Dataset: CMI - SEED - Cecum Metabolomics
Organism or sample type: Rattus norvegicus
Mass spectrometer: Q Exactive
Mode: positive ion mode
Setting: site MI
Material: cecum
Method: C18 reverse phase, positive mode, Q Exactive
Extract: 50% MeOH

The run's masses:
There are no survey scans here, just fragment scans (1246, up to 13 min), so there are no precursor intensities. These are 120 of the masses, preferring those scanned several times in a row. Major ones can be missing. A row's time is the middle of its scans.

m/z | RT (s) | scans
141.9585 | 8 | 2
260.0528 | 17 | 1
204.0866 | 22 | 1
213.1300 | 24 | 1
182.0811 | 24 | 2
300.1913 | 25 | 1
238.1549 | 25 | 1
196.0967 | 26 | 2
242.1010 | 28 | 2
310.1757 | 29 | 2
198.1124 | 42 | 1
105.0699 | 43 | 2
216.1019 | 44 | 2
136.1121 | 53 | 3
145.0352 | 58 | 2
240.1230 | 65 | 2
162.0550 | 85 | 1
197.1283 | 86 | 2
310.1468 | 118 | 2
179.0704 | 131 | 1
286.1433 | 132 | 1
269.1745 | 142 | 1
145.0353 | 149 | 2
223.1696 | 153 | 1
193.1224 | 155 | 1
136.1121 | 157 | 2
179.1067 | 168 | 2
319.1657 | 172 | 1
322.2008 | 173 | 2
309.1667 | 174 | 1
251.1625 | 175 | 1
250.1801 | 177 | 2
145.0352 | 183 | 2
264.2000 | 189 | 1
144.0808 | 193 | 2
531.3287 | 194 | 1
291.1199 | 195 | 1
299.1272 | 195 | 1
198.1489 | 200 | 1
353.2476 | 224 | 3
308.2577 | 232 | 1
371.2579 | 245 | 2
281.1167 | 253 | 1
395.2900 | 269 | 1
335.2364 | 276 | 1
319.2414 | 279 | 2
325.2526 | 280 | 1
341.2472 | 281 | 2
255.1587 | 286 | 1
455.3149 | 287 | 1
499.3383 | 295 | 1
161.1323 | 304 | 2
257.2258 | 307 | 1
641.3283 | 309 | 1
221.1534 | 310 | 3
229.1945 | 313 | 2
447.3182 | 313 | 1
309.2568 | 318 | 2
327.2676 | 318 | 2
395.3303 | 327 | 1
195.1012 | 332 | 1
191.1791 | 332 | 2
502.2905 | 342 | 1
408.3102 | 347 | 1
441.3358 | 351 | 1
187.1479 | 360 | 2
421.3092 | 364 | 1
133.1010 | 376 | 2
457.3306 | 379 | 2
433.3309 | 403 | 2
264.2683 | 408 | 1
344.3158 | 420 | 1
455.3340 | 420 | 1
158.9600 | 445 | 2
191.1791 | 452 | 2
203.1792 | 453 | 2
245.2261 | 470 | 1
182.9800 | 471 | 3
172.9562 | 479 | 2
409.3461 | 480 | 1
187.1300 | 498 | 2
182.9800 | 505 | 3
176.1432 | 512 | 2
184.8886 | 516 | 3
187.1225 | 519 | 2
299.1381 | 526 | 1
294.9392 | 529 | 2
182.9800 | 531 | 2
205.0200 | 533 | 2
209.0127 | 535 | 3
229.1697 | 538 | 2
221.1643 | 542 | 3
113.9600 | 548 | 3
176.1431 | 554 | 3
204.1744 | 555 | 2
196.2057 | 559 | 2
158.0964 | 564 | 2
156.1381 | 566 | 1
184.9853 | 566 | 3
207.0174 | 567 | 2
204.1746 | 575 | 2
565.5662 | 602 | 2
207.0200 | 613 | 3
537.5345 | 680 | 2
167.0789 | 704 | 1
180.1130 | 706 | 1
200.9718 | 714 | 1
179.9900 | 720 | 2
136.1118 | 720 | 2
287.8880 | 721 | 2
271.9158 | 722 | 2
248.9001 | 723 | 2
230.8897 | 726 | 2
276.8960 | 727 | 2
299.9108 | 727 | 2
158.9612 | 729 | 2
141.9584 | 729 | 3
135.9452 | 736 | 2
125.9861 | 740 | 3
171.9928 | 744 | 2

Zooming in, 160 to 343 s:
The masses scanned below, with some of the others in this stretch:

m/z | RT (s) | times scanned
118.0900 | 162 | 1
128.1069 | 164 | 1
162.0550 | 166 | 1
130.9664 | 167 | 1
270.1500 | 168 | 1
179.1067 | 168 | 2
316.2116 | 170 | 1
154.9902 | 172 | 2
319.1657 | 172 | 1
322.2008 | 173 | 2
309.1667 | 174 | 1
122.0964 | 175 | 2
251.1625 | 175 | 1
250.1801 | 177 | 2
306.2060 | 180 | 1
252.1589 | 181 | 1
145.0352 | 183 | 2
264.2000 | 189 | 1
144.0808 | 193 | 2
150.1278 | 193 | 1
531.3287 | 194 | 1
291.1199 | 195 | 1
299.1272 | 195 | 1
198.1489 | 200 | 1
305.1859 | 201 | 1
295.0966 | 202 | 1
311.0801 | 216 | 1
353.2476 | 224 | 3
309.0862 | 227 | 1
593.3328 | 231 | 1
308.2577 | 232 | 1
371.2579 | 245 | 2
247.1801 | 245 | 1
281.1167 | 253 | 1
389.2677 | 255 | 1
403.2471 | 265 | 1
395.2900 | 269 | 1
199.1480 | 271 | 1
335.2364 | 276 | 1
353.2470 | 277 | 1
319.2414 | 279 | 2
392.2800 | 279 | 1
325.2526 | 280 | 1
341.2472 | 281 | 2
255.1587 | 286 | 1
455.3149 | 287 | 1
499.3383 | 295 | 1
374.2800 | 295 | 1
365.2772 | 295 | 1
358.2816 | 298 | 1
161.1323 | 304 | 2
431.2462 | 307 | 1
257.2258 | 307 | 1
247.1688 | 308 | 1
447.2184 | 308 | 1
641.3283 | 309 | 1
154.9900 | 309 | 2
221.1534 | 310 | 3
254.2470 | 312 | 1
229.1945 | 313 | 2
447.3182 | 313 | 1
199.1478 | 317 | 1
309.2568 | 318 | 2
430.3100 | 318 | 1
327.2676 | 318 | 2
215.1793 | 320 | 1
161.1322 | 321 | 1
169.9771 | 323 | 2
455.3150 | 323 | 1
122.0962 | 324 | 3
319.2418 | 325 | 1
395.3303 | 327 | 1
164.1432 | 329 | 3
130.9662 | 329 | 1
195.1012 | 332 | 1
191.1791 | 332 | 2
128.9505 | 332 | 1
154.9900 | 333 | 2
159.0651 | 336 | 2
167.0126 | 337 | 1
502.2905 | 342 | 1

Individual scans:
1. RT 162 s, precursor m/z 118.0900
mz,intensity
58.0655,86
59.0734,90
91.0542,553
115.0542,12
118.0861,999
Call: Unassigned.

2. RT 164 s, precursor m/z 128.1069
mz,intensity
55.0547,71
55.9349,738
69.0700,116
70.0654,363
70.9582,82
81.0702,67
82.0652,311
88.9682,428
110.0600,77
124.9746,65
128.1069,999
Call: Best ion formula, uncertain: C7H14NO+.

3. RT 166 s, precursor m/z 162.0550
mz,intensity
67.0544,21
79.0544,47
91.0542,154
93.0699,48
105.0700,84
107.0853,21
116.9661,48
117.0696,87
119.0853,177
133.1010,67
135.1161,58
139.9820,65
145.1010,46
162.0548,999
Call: Best ion formula, uncertain: C9H8NO2+. A better scan would help confirm this.

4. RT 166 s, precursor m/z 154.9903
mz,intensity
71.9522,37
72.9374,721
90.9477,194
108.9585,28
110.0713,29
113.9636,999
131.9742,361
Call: Likely inorganic or metal-containing ion. (p = 0.80)

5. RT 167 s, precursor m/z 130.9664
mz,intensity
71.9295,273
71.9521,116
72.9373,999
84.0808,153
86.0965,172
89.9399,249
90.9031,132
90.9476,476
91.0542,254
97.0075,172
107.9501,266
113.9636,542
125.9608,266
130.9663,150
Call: Likely inorganic or metal-containing ion. (p = 0.80)

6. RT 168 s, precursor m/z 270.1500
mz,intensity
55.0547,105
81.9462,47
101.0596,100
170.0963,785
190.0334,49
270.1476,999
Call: Ion C17H20NO2+, likely [M]+ of C17H20NO2; structure open. (p = 0.79).
Peak assignments: 270.1476: C17H20NO2+ (precursor); 170.0963: C12H12N+; 101.0596: C5H9O2+; 55.0547: C4H7+
Possible structures for C17H20NO2 [M]+ (probability): O=C(O)CCCC[n+]1ccc(Cc2ccccc2)cc1 (in silico) (0.09); O=C(O)CCCC[n+]1cccc(Cc2ccccc2)c1 (in silico) (0.08); something else (0.83)

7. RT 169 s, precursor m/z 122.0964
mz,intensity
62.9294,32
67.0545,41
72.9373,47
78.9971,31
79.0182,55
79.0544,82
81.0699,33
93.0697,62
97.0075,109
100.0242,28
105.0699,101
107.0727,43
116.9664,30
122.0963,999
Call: The ion is C8H12N+. A better scan would help confirm this.

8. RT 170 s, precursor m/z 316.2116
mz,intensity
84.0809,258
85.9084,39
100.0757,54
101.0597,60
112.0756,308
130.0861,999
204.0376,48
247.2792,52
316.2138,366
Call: Ion C16H30NO5+, likely [M+H]+ of C16H29NO5; structure open. (p = 0.72).
Peak assignments: 316.2138: C16H30NO5+ (precursor); 130.0861: C6H12NO2+; 112.0756: C6H10NO+; 101.0597: C5H9O2+; 100.0757: C5H10NO+; 84.0809: C5H10N+

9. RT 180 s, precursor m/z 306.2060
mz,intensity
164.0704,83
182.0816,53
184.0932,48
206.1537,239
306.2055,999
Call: Ion C18H28NO3+, likely [M+H]+ of C18H27NO3; structure open. (p = 0.88).
Peak assignments: 306.2055: C18H28NO3+ (precursor); 206.1537: C13H20NO+; 182.0816: C9H12NO3+; 164.0704: C9H10NO2+

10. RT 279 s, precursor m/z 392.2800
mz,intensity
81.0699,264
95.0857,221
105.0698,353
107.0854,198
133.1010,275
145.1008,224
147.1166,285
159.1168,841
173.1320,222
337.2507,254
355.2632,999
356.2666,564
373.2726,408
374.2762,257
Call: The ion is C23H38NO4+. (p = 0.96). Likely class: Steroids and steroid derivatives.
Peak assignments: 173.1320: C13H17+; 159.1168: C12H15+; 147.1166: C11H15+; 145.1008: C11H13+; 133.1010: C10H13+; 107.0854: C8H11+; 105.0698: C8H9+; 95.0857: C7H11+; 81.0699: C6H9+

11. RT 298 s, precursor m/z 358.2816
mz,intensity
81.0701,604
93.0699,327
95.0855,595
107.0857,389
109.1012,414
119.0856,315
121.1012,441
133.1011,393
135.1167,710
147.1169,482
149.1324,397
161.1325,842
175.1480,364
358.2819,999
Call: Tentatively ChenoDeoxyCholic acid, CC(CCC(=O)O)C1CCC2C3C(O)CC4CC(O)CCC4(C)C3CCC12C or a related isomer (C24H40O4, [M+H-2H2O]+). (p = 0.64) Likely class: Steroids and steroid derivatives. What was isolated is the M+1 isotope of that ion.

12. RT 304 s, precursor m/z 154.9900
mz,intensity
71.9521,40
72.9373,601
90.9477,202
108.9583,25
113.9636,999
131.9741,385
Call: Likely inorganic or metal-containing ion. (p = 0.80)

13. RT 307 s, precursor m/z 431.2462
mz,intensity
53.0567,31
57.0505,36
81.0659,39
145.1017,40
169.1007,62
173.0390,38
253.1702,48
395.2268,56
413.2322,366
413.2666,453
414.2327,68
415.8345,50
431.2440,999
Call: Mass differences fit 2 H2O to 395.2268. Small ions: 169.1007 C13H13+, 145.1017 C11H13+.

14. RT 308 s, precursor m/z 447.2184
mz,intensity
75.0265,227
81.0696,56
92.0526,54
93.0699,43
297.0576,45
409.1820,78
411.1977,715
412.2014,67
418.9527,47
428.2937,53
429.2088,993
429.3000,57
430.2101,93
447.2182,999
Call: Mass differences fit H2O to 429.2088, 2 H2O to 411.1977. Small ions: 81.0696 C6H9+. Candidate ion formulas, none certain: C25H35O5S+ 0.43.

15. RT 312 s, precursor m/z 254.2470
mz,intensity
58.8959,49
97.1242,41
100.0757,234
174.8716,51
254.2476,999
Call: Best ion formula, uncertain: C16H32NO+. (p = 0.90).
Peak assignments: 254.2476: C16H32NO+ (precursor); 100.0757: C5H10NO+

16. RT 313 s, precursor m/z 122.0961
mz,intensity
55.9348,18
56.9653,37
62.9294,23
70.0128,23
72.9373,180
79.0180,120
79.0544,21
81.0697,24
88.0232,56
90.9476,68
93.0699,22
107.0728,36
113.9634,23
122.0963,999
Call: Best ion formula, uncertain: C8H12N+.

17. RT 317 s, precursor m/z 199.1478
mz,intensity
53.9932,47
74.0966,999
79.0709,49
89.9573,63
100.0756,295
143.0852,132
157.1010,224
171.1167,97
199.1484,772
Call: Best ion formula, uncertain: C15H19+.

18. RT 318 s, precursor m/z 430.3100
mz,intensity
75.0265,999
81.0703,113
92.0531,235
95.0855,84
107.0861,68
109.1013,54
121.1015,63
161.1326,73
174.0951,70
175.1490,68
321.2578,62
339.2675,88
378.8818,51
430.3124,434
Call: Small ions: 161.1326 C12H17+, 121.1015 C9H13+, 109.1013 C8H13+, 107.0861 C8H11+, 95.0855 C7H11+, 81.0703 C6H9+.

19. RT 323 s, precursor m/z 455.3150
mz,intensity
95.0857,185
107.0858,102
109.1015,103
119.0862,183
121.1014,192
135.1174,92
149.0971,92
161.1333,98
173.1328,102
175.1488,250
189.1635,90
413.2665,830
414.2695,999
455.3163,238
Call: The ion is C29H43O4+. A better scan would help confirm this. (p = 0.98).
Peak assignments: 455.3163: C29H43O4+ (precursor); 413.2665: C26H37O4+ (C3H6 lost); 189.1635: C14H21+; 175.1488: C13H19+; 173.1328: C13H17+; 161.1333: C12H17+; 135.1174: C10H15+; 121.1014: C9H13+; 119.0862: C9H11+; 109.1015: C8H13+; 107.0858: C8H11+; 95.0857: C7H11+

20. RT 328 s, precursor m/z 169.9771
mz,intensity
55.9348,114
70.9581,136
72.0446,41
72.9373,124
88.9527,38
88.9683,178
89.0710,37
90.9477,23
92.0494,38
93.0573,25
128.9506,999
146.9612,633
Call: Likely inorganic or metal-containing ion. (p = 0.80)

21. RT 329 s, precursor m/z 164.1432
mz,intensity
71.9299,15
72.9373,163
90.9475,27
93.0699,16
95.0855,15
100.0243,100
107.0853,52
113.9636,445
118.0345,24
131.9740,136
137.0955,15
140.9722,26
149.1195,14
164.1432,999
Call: Likely inorganic or metal-containing ion. A better scan would help confirm this. (p = 0.78)

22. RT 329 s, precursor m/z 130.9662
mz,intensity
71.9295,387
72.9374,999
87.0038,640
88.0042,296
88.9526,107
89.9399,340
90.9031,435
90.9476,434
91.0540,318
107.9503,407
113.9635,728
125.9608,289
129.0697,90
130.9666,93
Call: Likely inorganic or metal-containing ion. (p = 0.80)

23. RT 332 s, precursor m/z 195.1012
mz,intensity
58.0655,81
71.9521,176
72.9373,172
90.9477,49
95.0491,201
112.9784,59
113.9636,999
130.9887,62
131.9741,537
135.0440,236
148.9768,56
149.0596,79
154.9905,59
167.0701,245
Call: Ion C11H15O3+, likely [M+H]+ of C11H14O3; structure open. Some main peaks are unassigned, so the spectrum may be mixed.

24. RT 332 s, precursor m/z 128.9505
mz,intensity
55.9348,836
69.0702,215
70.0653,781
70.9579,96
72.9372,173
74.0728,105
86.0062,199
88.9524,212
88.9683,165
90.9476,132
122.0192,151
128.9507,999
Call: Probably not a sample metabolite as such: iron adduct ion, FeC2H3NO2+. A better scan would help confirm this. (p = 0.95)

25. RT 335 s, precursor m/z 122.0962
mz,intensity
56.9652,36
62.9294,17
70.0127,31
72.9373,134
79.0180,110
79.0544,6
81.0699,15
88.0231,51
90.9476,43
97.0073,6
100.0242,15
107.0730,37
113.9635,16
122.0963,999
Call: The ion is C8H12N+. A better scan would help confirm this.

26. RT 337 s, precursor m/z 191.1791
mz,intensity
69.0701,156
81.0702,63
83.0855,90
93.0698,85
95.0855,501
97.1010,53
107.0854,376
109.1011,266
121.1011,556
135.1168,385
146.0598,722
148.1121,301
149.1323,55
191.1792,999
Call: The ion is C14H23+. (p = 1.00).
Peak assignments: 191.1792: C14H23+ (precursor); 149.1323: C11H17+ (C3H6 lost); 135.1168: C10H15+ (C4H8 lost); 121.1011: C9H13+ (C5H10 lost); 109.1011: C8H13+ (C6H10 lost); 107.0854: C8H11+ (C6H12 lost); 97.1010: C7H13+ (C7H10 lost); 95.0855: C7H11+ (C7H12 lost); 93.0698: C7H9+ (C7H14 lost); 83.0855: C6H11+; 81.0702: C6H9+; 69.0701: C5H9+

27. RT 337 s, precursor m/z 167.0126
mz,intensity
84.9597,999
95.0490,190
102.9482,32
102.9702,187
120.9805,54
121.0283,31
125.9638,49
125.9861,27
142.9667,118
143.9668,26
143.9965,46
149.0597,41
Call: Likely inorganic or metal-containing ion. (p = 0.80)

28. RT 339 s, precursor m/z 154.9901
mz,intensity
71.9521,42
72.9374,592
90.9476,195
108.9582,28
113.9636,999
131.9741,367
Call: Likely inorganic or metal-containing ion. (p = 0.80)

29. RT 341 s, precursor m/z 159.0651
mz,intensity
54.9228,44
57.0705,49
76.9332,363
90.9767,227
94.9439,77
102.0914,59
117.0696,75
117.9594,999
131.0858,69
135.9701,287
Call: Likely inorganic or metal-containing ion. A better scan would help confirm this. (p = 0.78)

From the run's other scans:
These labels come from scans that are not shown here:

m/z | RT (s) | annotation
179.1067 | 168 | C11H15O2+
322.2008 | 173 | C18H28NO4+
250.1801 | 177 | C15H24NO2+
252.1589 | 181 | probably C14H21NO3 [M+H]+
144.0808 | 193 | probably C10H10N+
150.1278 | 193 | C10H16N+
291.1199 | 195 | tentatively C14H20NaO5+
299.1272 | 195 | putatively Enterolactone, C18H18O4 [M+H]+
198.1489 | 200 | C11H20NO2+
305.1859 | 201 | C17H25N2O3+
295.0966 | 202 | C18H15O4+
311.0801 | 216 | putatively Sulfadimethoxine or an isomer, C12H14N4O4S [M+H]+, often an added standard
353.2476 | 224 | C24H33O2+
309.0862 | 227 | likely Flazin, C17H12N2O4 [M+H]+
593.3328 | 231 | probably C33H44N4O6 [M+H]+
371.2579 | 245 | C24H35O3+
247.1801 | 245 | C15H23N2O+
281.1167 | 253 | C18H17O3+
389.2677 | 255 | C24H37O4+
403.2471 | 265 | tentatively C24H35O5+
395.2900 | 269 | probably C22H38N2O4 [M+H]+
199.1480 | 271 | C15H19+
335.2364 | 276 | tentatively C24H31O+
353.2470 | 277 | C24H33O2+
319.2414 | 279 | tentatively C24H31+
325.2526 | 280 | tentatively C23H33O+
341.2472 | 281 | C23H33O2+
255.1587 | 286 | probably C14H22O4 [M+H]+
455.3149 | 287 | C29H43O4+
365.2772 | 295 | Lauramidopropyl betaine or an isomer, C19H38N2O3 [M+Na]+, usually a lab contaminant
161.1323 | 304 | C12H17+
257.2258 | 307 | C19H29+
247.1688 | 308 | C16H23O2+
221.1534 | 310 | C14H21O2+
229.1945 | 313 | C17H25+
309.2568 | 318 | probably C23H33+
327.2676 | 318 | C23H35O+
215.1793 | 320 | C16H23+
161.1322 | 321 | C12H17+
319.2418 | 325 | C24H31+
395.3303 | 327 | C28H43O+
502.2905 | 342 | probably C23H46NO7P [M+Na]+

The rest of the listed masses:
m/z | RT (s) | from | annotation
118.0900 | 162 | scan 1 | not assigned
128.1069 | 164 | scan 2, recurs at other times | tentatively C7H14NO+ (perhaps background, or a peak's tail)
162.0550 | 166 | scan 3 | tentatively C9H8NO2+
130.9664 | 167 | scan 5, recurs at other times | probably an inorganic or metal-containing ion (perhaps background, or a peak's tail)
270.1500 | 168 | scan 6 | probably C17H20NO2 [M]+
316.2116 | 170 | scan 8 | probably C16H29NO5 [M+H]+
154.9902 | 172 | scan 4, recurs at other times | probably an inorganic or metal-containing ion (perhaps background, or a peak's tail)
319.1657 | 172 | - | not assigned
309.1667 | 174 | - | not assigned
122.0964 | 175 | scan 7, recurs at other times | probably C8H12N+ (perhaps background, or a peak's tail)
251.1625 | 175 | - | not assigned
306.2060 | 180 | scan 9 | probably C18H27NO3 [M+H]+
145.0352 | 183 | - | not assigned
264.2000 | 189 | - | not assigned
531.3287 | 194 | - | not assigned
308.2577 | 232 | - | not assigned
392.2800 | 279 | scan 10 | C23H38NO4+
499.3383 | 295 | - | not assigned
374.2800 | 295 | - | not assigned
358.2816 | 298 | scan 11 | perhaps an isotope peak of C24H37O2+
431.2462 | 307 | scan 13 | not assigned
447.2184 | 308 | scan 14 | not assigned
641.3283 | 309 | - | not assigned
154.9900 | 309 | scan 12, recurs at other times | probably an inorganic or metal-containing ion (perhaps background, or a peak's tail)
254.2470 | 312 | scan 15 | tentatively C16H32NO+
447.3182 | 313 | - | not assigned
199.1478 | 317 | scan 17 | tentatively C15H19+
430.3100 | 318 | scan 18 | not assigned
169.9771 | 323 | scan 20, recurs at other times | probably an inorganic or metal-containing ion (perhaps background, or a peak's tail)
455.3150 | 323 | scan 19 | probably C29H43O4+
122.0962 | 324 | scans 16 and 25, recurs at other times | tentatively C8H12N+ (perhaps background, or a peak's tail)
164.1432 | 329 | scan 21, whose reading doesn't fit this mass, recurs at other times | not assigned (perhaps background, or a peak's tail)
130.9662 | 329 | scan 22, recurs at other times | probably an inorganic or metal-containing ion (perhaps background, or a peak's tail)
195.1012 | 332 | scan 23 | probably C11H14O3 [M+H]+ (the spectrum may be mixed)
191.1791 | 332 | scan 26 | C14H23+
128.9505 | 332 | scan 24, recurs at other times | probably an iron adduct ion (perhaps background, or a peak's tail)
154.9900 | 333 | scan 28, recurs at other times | probably an inorganic or metal-containing ion (perhaps background, or a peak's tail)
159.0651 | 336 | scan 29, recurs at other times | probably an inorganic or metal-containing ion (perhaps background, or a peak's tail)
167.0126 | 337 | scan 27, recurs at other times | probably an inorganic or metal-containing ion (perhaps background, or a peak's tail)